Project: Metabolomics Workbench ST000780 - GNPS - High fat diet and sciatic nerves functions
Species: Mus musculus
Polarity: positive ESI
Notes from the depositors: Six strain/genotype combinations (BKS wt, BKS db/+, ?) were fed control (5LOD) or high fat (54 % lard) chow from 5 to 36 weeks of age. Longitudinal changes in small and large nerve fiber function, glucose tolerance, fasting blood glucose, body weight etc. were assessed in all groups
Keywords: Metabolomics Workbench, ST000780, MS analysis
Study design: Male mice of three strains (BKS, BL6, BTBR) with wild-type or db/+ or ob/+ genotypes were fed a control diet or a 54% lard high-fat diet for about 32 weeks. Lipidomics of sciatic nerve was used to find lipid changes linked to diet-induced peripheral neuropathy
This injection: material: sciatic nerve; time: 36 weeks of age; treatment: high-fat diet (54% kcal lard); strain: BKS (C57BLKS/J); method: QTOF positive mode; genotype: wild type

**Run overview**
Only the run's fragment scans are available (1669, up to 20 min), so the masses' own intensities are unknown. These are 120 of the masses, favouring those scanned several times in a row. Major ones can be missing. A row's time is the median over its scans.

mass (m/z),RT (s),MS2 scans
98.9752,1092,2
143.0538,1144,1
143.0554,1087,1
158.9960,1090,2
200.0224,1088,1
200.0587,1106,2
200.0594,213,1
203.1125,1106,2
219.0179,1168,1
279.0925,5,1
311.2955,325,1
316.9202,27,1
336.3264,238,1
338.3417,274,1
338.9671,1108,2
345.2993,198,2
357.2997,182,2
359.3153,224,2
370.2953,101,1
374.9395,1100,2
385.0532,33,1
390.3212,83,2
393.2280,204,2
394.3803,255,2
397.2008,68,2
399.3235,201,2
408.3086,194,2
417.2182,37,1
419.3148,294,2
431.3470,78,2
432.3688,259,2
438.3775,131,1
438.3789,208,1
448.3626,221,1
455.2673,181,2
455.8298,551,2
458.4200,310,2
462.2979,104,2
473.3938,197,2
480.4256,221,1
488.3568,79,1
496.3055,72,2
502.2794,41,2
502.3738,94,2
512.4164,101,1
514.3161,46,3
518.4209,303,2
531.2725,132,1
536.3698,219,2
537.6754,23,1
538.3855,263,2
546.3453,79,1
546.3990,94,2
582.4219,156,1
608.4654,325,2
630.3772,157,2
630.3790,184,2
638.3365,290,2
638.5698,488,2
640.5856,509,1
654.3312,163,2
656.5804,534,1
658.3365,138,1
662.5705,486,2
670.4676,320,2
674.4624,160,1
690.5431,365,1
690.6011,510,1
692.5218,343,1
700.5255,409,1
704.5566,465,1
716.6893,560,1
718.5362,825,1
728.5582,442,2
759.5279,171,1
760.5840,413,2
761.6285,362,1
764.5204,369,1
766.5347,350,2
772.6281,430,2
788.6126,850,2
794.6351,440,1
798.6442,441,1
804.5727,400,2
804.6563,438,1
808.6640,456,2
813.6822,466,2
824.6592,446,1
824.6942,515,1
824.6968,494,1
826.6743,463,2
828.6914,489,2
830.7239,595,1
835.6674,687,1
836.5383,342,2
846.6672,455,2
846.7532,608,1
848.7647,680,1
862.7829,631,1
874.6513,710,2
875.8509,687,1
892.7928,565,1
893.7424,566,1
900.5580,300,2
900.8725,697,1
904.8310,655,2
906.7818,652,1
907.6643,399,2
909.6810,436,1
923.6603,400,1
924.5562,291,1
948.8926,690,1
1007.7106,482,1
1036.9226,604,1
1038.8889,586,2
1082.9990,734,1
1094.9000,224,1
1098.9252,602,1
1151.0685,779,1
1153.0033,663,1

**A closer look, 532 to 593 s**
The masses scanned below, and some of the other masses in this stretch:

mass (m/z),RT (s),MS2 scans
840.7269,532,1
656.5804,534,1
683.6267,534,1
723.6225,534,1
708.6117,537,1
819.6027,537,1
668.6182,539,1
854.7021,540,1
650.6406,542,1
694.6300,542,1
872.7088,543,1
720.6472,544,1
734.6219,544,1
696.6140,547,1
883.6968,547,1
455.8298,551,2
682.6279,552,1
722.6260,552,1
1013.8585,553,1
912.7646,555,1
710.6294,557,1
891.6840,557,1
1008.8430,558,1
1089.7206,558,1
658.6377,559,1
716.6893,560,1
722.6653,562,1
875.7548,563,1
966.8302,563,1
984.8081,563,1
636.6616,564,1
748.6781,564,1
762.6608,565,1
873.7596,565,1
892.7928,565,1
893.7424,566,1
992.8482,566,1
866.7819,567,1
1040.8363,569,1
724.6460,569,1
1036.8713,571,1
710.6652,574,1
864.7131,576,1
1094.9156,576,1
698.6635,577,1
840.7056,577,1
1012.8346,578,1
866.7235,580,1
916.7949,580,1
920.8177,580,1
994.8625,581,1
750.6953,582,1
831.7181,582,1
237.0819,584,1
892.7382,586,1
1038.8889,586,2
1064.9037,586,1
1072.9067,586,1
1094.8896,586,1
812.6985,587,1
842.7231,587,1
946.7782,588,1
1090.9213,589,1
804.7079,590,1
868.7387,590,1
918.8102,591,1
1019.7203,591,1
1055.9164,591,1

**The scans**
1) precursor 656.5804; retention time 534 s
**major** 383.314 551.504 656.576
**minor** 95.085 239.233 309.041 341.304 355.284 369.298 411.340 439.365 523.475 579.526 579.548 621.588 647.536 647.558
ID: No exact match. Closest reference: DG 32:0 ([M+NH4]+ 586.5405), shifted by +70.0419 (+C4H6O). Formula C39H74O6, [M+NH4]+. Treat the relationship as a lead only.
Peaks: 95.085 C7H11+ | 341.304 C21H41O3+ | 355.284 C21H39O4+ | 383.314 C23H43O4+ | 551.504 C35H67O4+ | 656.576 C39H78NO6+ (precursor)

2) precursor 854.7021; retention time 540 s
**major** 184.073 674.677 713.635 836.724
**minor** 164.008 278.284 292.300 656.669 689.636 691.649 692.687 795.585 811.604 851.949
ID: Level 3: PC O-42:3 | C50H96NO7P | [M+H]+.
Peaks: 184.073 C5H15NO4P+ | 278.284 C19H36N+ | 292.300 C20H38N+ | 656.669 C45H86NO+

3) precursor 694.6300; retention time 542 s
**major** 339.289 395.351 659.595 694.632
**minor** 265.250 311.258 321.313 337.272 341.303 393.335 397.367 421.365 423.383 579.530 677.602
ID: Lipid: DG 18:1_22:1 (C43H80O5, [M+NH4]+).
Peaks: 337.272 C21H37O3+ | 339.289 C21H39O3+ | 341.303 C21H41O3+ | 393.335 C25H45O3+ | 395.351 C25H47O3+ | 397.367 C25H49O3+ | 423.383 C27H51O3+ | 659.595 C43H79O4+ (H2O + NH3 lost) | 694.632 C43H84NO5+ (precursor)

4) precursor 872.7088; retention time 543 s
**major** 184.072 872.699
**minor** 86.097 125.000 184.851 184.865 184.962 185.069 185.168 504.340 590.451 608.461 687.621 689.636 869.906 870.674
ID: Lipid: PC 42:1 (C50H98NO8P, [M+H]+).
Peaks: 86.097 C5H12N+ | 125.000 C2H6O4P+ | 184.072 C5H15NO4P+ | 608.461 C32H67NO7P+

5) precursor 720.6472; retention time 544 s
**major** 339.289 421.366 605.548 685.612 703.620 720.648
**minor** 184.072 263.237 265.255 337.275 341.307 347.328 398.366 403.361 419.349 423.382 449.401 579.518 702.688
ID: DG 42:3, C45H82O5, [M+NH4]+; diacylglycerol by its class-specific fragments.
Peaks: 337.275 C21H37O3+ | 339.289 C21H39O3+ | 419.349 C27H47O3+ | 421.366 C27H49O3+ | 423.382 C27H51O3+ | 605.548 C39H73O4+ | 685.612 C45H81O4+ (H2O + NH3 lost) | 703.620 C45H83O5+ (NH3 lost) | 720.648 C45H86NO5+ (precursor)

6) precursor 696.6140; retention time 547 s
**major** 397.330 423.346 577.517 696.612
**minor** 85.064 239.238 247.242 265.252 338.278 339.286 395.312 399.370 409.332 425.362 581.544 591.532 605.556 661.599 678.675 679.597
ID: Ion C42H82NO6+, likely [M+NH4]+ of C42H78O6; structure open. (p = 0.98). Likely class: Glycerolipids.
Peaks: 265.252 C18H33O+ | 397.330 C24H45O4+ | 409.332 C25H45O4+ | 423.346 C26H47O4+ | 577.517 C37H69O4+ | 591.532 C38H71O4+ | 696.612 C42H82NO6+ (precursor)

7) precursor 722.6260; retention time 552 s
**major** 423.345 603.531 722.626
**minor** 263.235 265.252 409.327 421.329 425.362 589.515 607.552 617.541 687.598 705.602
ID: Ion C44H84NO6+, likely [M+NH4]+ of C44H80O6; structure open. (p = 0.99).
Peaks: 421.329 C26H45O4+ | 423.345 C26H47O4+ | 425.362 C26H49O4+ | 603.531 C39H71O4+ | 722.626 C44H84NO6+ (precursor)

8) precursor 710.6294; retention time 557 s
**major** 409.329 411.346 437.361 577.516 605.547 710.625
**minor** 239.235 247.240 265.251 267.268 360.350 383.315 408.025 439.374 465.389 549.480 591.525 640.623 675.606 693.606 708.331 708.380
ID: Level 3: TG 40:1 | C43H80O6 | [M+NH4]+.
Peaks: 265.251 C18H33O+ | 409.329 C25H45O4+ | 411.346 C25H47O4+ | 437.361 C27H49O4+ | 577.516 C37H69O4+ | 605.547 C39H73O4+ | 640.623 C40H82NO4+ (C3H2O2 lost) | 710.625 C43H84NO6+ (precursor)

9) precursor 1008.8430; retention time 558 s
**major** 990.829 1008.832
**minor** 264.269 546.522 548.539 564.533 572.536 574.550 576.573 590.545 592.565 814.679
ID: Ion C60H114NO10+, likely [M+H]+ of C60H113NO10; structure open. (p = 0.98).
Ranked candidates for C60H113NO10 [M+H]+: CCCCCCC=CCCCCCCCCCC(=O)OC1C(OCC(NC(=O)C(O)CCCCCCCCCCCCCCCC)C(O)C=CCCCCCCCCCCCCC)OC(CO)C(O)C1O: 0.50 | something else: 0.50
Peaks: 264.269 C18H34N+ | 564.533 C36H70NO3+ | 592.565 C38H74NO3+ | 990.829 C60H112NO9+ (H2O lost) | 1008.832 C60H114NO10+ (precursor)

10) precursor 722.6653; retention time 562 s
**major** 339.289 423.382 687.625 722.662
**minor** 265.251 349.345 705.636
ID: DG 18:1_24:1, C45H84O5, [M+NH4]+; diacylglycerol by its class-specific fragments.
Peaks: 339.289 C21H39O3+ | 423.382 C27H51O3+ | 687.625 C45H83O4+ (H2O + NH3 lost) | 705.636 C45H85O5+ (NH3 lost) | 722.662 C45H88NO5+ (precursor)

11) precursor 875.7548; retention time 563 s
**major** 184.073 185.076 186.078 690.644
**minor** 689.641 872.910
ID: Likely the lipid PC O-42:1 (C50H100NO7P, [M+NH4]+). (p = 0.72).
Peaks: 184.073 C5H15NO4P+

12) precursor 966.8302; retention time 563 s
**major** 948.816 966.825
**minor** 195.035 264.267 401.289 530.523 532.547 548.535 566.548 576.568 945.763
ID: Ion C58H112NO9+, likely [M+H]+ of C58H111NO9; structure open. (p = 0.97).
Ranked candidates for C58H111NO9 [M+H]+: CCCCCCCCCCCCCC=CC(O)C(COC1OC(CO)C(O)C(O)C1OC(=O)CCCCCCCCCCCCCCC)NC(=O)CCCCCCCCCCCCCCCCC (in silico): 0.17 | CCCCCCCCCCCCCC=CC(O)C(COC1OC(COC(=O)CCCCCCCCCCCCCCC)C(O)C(O)C1O)NC(=O)CCCCCCCCCCCCCCCCC (in silico): 0.03 | something else: 0.80
Peaks: 264.267 C18H34N+ | 948.816 C58H110NO8+ (H2O lost) | 966.825 C58H112NO9+ (precursor)

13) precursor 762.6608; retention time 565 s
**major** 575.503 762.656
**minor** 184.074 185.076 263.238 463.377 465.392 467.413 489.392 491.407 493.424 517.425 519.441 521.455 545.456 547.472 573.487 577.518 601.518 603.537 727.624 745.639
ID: Level 3: TG 44:3 | C47H84O6 | [M+NH4]+. Sum composition; the individual chains are not resolved.
Peaks: 463.377 C29H51O4+ | 465.392 C29H53O4+ | 489.392 C31H53O4+ | 491.407 C31H55O4+ | 493.424 C31H57O4+ | 517.425 C33H57O4+ | 519.441 C33H59O4+ | 521.455 C33H61O4+ | 545.456 C35H61O4+ | 547.472 C35H63O4+ | 573.487 C37H65O4+ | 575.503 C37H67O4+ | 577.518 C37H69O4+ | 601.518 C39H69O4+ | 603.537 C39H71O4+ | 727.624 C47H83O5+ (H2O + NH3 lost) | 745.639 C47H85O6+ (NH3 lost) | 762.656 C47H88NO6+ (precursor)

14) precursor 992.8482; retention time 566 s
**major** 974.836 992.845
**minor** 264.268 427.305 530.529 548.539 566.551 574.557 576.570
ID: Ion C60H114NO9+, likely [M+H]+ of C60H113NO9; structure open. (p = 0.98). Likely class: Sphingolipids.
Ranked candidates for C60H113NO9 [M+H]+: CCCCCCCCC=CCCCCCCCC(=O)OCC1OC(OCC(NC(=O)CCCCCCCCCCCCCCCCC)C(O)C=CCCCCCCCCCCCCC)C(O)C(O)C1O (in silico): 0.09 | CCCCCCC=CCCCCCCCCCC(=O)OC1C(OCC(NC(=O)CCCCCCCCCCCCCCCCC)C(O)C=CCCCCCCCCCCCCC)OC(CO)C(O)C1O (in silico): 0.06 | something else: 0.85
Peaks: 264.268 C18H34N+ | 548.539 C36H70NO2+ | 974.836 C60H112NO8+ (H2O lost) | 992.845 C60H114NO9+ (precursor)

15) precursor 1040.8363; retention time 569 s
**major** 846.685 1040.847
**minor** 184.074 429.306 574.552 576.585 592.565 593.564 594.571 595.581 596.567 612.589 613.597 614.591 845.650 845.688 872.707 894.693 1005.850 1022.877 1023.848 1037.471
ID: Best ion formula, uncertain: C62H115NNaO9+. Another ion of the same compound would help confirm this. (p = 0.68).
Peaks: 846.685 C51H92NO8+ | 1040.847 C62H115NNaO9+ (precursor)

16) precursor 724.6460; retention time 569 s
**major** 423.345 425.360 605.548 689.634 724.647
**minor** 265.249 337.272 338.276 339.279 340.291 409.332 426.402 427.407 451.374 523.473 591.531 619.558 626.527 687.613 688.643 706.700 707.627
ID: Ion formula C44H86NO6+; adduct and structure open. (p = 0.96).
Peaks: 337.272 C21H37O3+ | 409.332 C25H45O4+ | 423.345 C26H47O4+ | 425.360 C26H49O4+ | 605.548 C39H73O4+ | 689.634 C44H83NO4+• | 724.647 C44H86NO6+ (precursor)

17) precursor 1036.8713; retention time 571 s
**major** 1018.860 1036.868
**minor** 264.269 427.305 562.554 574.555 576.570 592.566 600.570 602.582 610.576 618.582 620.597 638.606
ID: Ion C62H118NO10+, likely [M+H]+ of C62H117NO10; structure open. (p = 0.98).
Peaks: 264.269 C18H34N+ | 574.555 C38H72NO2+ | 592.566 C38H74NO3+ | 1018.860 C62H116NO9+ (H2O lost) | 1036.868 C62H118NO10+ (precursor)

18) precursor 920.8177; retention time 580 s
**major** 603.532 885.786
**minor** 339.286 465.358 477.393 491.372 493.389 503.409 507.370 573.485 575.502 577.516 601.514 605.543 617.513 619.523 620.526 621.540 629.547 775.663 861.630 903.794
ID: Best ion formula, uncertain: C57H110NO7+.
Peaks: 491.372 C30H51O5+ | 575.502 C37H67O4+ | 603.532 C39H71O4+ | 885.786 C57H105O6+ (H2O + NH3 lost)

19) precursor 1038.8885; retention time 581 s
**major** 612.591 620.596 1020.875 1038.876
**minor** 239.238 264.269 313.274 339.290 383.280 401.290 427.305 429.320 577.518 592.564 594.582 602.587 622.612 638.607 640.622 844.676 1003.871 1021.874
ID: Ion C62H120NO10+, likely [M+H]+ of C62H119NO10; structure open. (p = 0.96). Likely class: Sphingolipids.
Ranked candidates for C62H119NO10 [M+H]+: CCCCCCCCCCCCCC=CC(O)C(COC1OC(CO)C(O)C(O)C1OC(=O)CCCCCCCCCCCCCCC)NC(=O)C(O)CCCCCCCCCCCCCCCCCCCC: 0.08 | CCCCCCCCCCCC=CC(O)C(COC1OC(CO)C(O)C(O)C1OC(=O)CCCCCCCCCCCCCCC)NC(=O)C(O)CCCCCCCCCCCCCCCCCCCCCC: 0.05 | something else: 0.87
Peaks: 239.238 C16H31O+ | 383.280 C22H39O5+ | 401.290 C22H41O6+ | 427.305 C24H43O6+ | 577.518 C37H69O4+ | 594.582 C38H76NO3+ | 602.587 C40H76NO2+ | 612.591 C38H78NO4+ | 620.596 C40H78NO3+ | 638.607 C40H80NO4+ | 640.622 C40H82NO4+ | 1020.875 C62H118NO9+ (H2O lost)

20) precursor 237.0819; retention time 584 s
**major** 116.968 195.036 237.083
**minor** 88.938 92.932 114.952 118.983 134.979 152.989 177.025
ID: Reads as inorganic or metal-containing ion. (p = 0.93)

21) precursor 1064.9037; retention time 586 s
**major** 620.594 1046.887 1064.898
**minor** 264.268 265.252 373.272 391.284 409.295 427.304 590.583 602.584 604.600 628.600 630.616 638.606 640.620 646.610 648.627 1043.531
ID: Ion C64H122NO10+, likely [M+H]+ of C64H121NO10; structure open.

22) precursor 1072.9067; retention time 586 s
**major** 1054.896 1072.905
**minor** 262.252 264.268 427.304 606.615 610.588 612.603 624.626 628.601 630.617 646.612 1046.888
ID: Lipid HexCer 60:5;O3 (C66H121NO9, [M+H]+); chains and positions are not fixed. (p = 0.92).
Peaks: 264.268 C18H34N+ | 628.601 C42H78NO2+ | 630.617 C42H80NO2+ | 1054.896 C66H120NO8+ (H2O lost) | 1072.905 C66H122NO9+ (precursor)

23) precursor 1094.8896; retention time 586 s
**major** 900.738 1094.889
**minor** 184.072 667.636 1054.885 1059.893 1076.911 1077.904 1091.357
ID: Comes out with scan 22, and together they fit one molecule, C66H121NO9, as [M+H]+ there and [M+Na]+ here. Likely the lipid HexCer 60:5;O3 (C66H121NO9, [M+Na]+). Another ion of the same compound would help confirm this. (p = 0.86).
Peaks: 184.072 C10H11NNaO+ | 1094.889 C66H121NNaO9+ (precursor)

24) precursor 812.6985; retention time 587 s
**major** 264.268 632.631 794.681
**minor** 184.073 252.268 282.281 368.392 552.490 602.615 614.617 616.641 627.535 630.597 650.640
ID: Ion C48H94NO8+, likely [M+H]+ of C48H93NO8; structure open. (p = 1.00). Likely class: Sphingolipids.
Peaks: 264.268 C18H34N+ | 632.631 C42H82NO2+ | 650.640 C42H84NO3+ | 794.681 C48H92NO7+ (H2O lost)

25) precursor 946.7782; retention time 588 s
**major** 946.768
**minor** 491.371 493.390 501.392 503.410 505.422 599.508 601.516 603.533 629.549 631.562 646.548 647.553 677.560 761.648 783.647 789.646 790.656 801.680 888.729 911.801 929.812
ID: Best ion formula, uncertain: C61H102NO6+.

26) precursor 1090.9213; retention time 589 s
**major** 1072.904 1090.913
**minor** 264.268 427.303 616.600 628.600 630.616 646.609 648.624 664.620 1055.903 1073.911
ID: [M+H]+ of C66H123NO10; a weak lead is CCCCCCC=CCCCCCCCCCC(=O)OC1C(OCC(NC(=O)C(O)CCCCCCCCCCCCCCC=CCCCCCCCC)C(O)C=CCCCCCCCCCCC)OC(CO)C(O)C1O or something close to it. (p = 0.53).
Peaks: 646.609 C42H80NO3+ | 1072.904 C66H122NO9+ (H2O lost) | 1090.913 C66H124NO10+ (precursor)

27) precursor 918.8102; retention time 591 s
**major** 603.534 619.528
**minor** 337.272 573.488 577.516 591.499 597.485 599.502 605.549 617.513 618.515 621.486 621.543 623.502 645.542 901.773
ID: Best ion formula, uncertain: C57H108NO7+.
Peaks: 603.534 C39H71O4+ | 605.549 C39H73O4+ | 617.513 C39H69O5+ | 619.528 C39H71O5+

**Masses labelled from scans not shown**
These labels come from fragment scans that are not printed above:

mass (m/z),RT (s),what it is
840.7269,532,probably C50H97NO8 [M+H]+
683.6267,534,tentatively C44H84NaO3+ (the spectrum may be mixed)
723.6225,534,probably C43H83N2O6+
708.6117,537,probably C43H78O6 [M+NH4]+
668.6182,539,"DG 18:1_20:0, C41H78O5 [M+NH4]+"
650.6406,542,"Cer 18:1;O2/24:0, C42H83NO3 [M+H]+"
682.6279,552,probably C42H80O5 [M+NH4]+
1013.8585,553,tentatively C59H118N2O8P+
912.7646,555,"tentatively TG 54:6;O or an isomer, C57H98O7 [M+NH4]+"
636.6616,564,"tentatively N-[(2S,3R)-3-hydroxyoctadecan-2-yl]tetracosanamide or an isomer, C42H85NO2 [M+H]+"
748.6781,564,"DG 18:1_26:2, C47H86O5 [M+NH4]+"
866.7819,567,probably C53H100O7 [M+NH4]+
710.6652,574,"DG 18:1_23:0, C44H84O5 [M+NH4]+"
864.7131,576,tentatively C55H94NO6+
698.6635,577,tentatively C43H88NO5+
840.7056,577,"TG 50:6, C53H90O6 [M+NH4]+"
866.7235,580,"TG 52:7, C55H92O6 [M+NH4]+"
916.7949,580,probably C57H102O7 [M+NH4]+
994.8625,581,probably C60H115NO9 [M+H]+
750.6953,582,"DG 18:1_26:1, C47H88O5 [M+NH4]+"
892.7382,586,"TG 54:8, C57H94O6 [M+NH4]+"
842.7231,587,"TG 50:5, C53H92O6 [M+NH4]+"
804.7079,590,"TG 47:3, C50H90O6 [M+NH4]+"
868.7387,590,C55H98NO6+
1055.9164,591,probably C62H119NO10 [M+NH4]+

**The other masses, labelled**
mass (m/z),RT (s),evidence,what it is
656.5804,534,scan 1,probably C39H74O6 [M+NH4]+
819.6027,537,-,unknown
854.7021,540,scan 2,"PC O-42:3, C50H96NO7P [M+H]+"
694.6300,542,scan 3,"DG 18:1_22:1, C43H80O5 [M+NH4]+"
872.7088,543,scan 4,"PC 42:1, C50H98NO8P [M+H]+"
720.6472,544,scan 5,"DG 42:3, C45H82O5 [M+NH4]+"
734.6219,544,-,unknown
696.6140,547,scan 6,probably C42H78O6 [M+NH4]+
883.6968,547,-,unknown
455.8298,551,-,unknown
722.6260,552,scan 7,probably C44H80O6 [M+NH4]+
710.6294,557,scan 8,"TG 40:1, C43H80O6 [M+NH4]+"
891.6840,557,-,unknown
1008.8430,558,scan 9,probably C60H113NO10 [M+H]+
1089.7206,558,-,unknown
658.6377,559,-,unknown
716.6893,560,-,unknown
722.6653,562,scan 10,"DG 18:1_24:1, C45H84O5 [M+NH4]+"
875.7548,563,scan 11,"likely PC O-42:1, C50H100NO7P [M+NH4]+"
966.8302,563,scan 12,probably C58H111NO9 [M+H]+
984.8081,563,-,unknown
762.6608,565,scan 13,"TG 44:3, C47H84O6 [M+NH4]+"
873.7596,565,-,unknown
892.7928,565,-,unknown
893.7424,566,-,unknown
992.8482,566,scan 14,probably C60H113NO9 [M+H]+
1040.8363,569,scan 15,tentatively C62H115NNaO9+
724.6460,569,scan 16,C44H86NO6+
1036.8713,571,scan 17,probably C62H117NO10 [M+H]+
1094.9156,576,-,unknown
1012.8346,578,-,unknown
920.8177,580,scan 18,tentatively C57H110NO7+
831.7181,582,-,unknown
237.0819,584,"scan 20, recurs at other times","probably an inorganic or metal-containing ion (perhaps background, or a peak's tail)"
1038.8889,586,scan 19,probably C62H119NO10 [M+H]+
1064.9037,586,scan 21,probably C64H121NO10 [M+H]+
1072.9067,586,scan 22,"HexCer 60:5;O3, C66H121NO9 [M+H]+"
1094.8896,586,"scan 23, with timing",probably [M+Na]+ of the molecule that gives 1072.9067 (HexCer 60:5;O3)
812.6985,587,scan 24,probably C48H93NO8 [M+H]+
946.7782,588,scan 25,perhaps an isotope peak of C61H102NO6+
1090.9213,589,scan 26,"tentatively CCCCCCC=CCCCCCCCCCC(=O)OC1C(OCC(NC(=O)C(O)CCCCCCCCCCCCCCC=CCCCCCCCC)C(O)C=CCCCCCCCCCCC)OC(CO)C(O)C1O or an isomer, C66H123NO10 [M+H]+"
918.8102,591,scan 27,tentatively C57H108NO7+
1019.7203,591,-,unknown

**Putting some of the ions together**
- At 586 s, 2 masses probably come from one molecule, HexCer 60:5;O3 (C66H121NO9): 1072.9067 [M+H]+ and 1094.8896 [M+Na]+.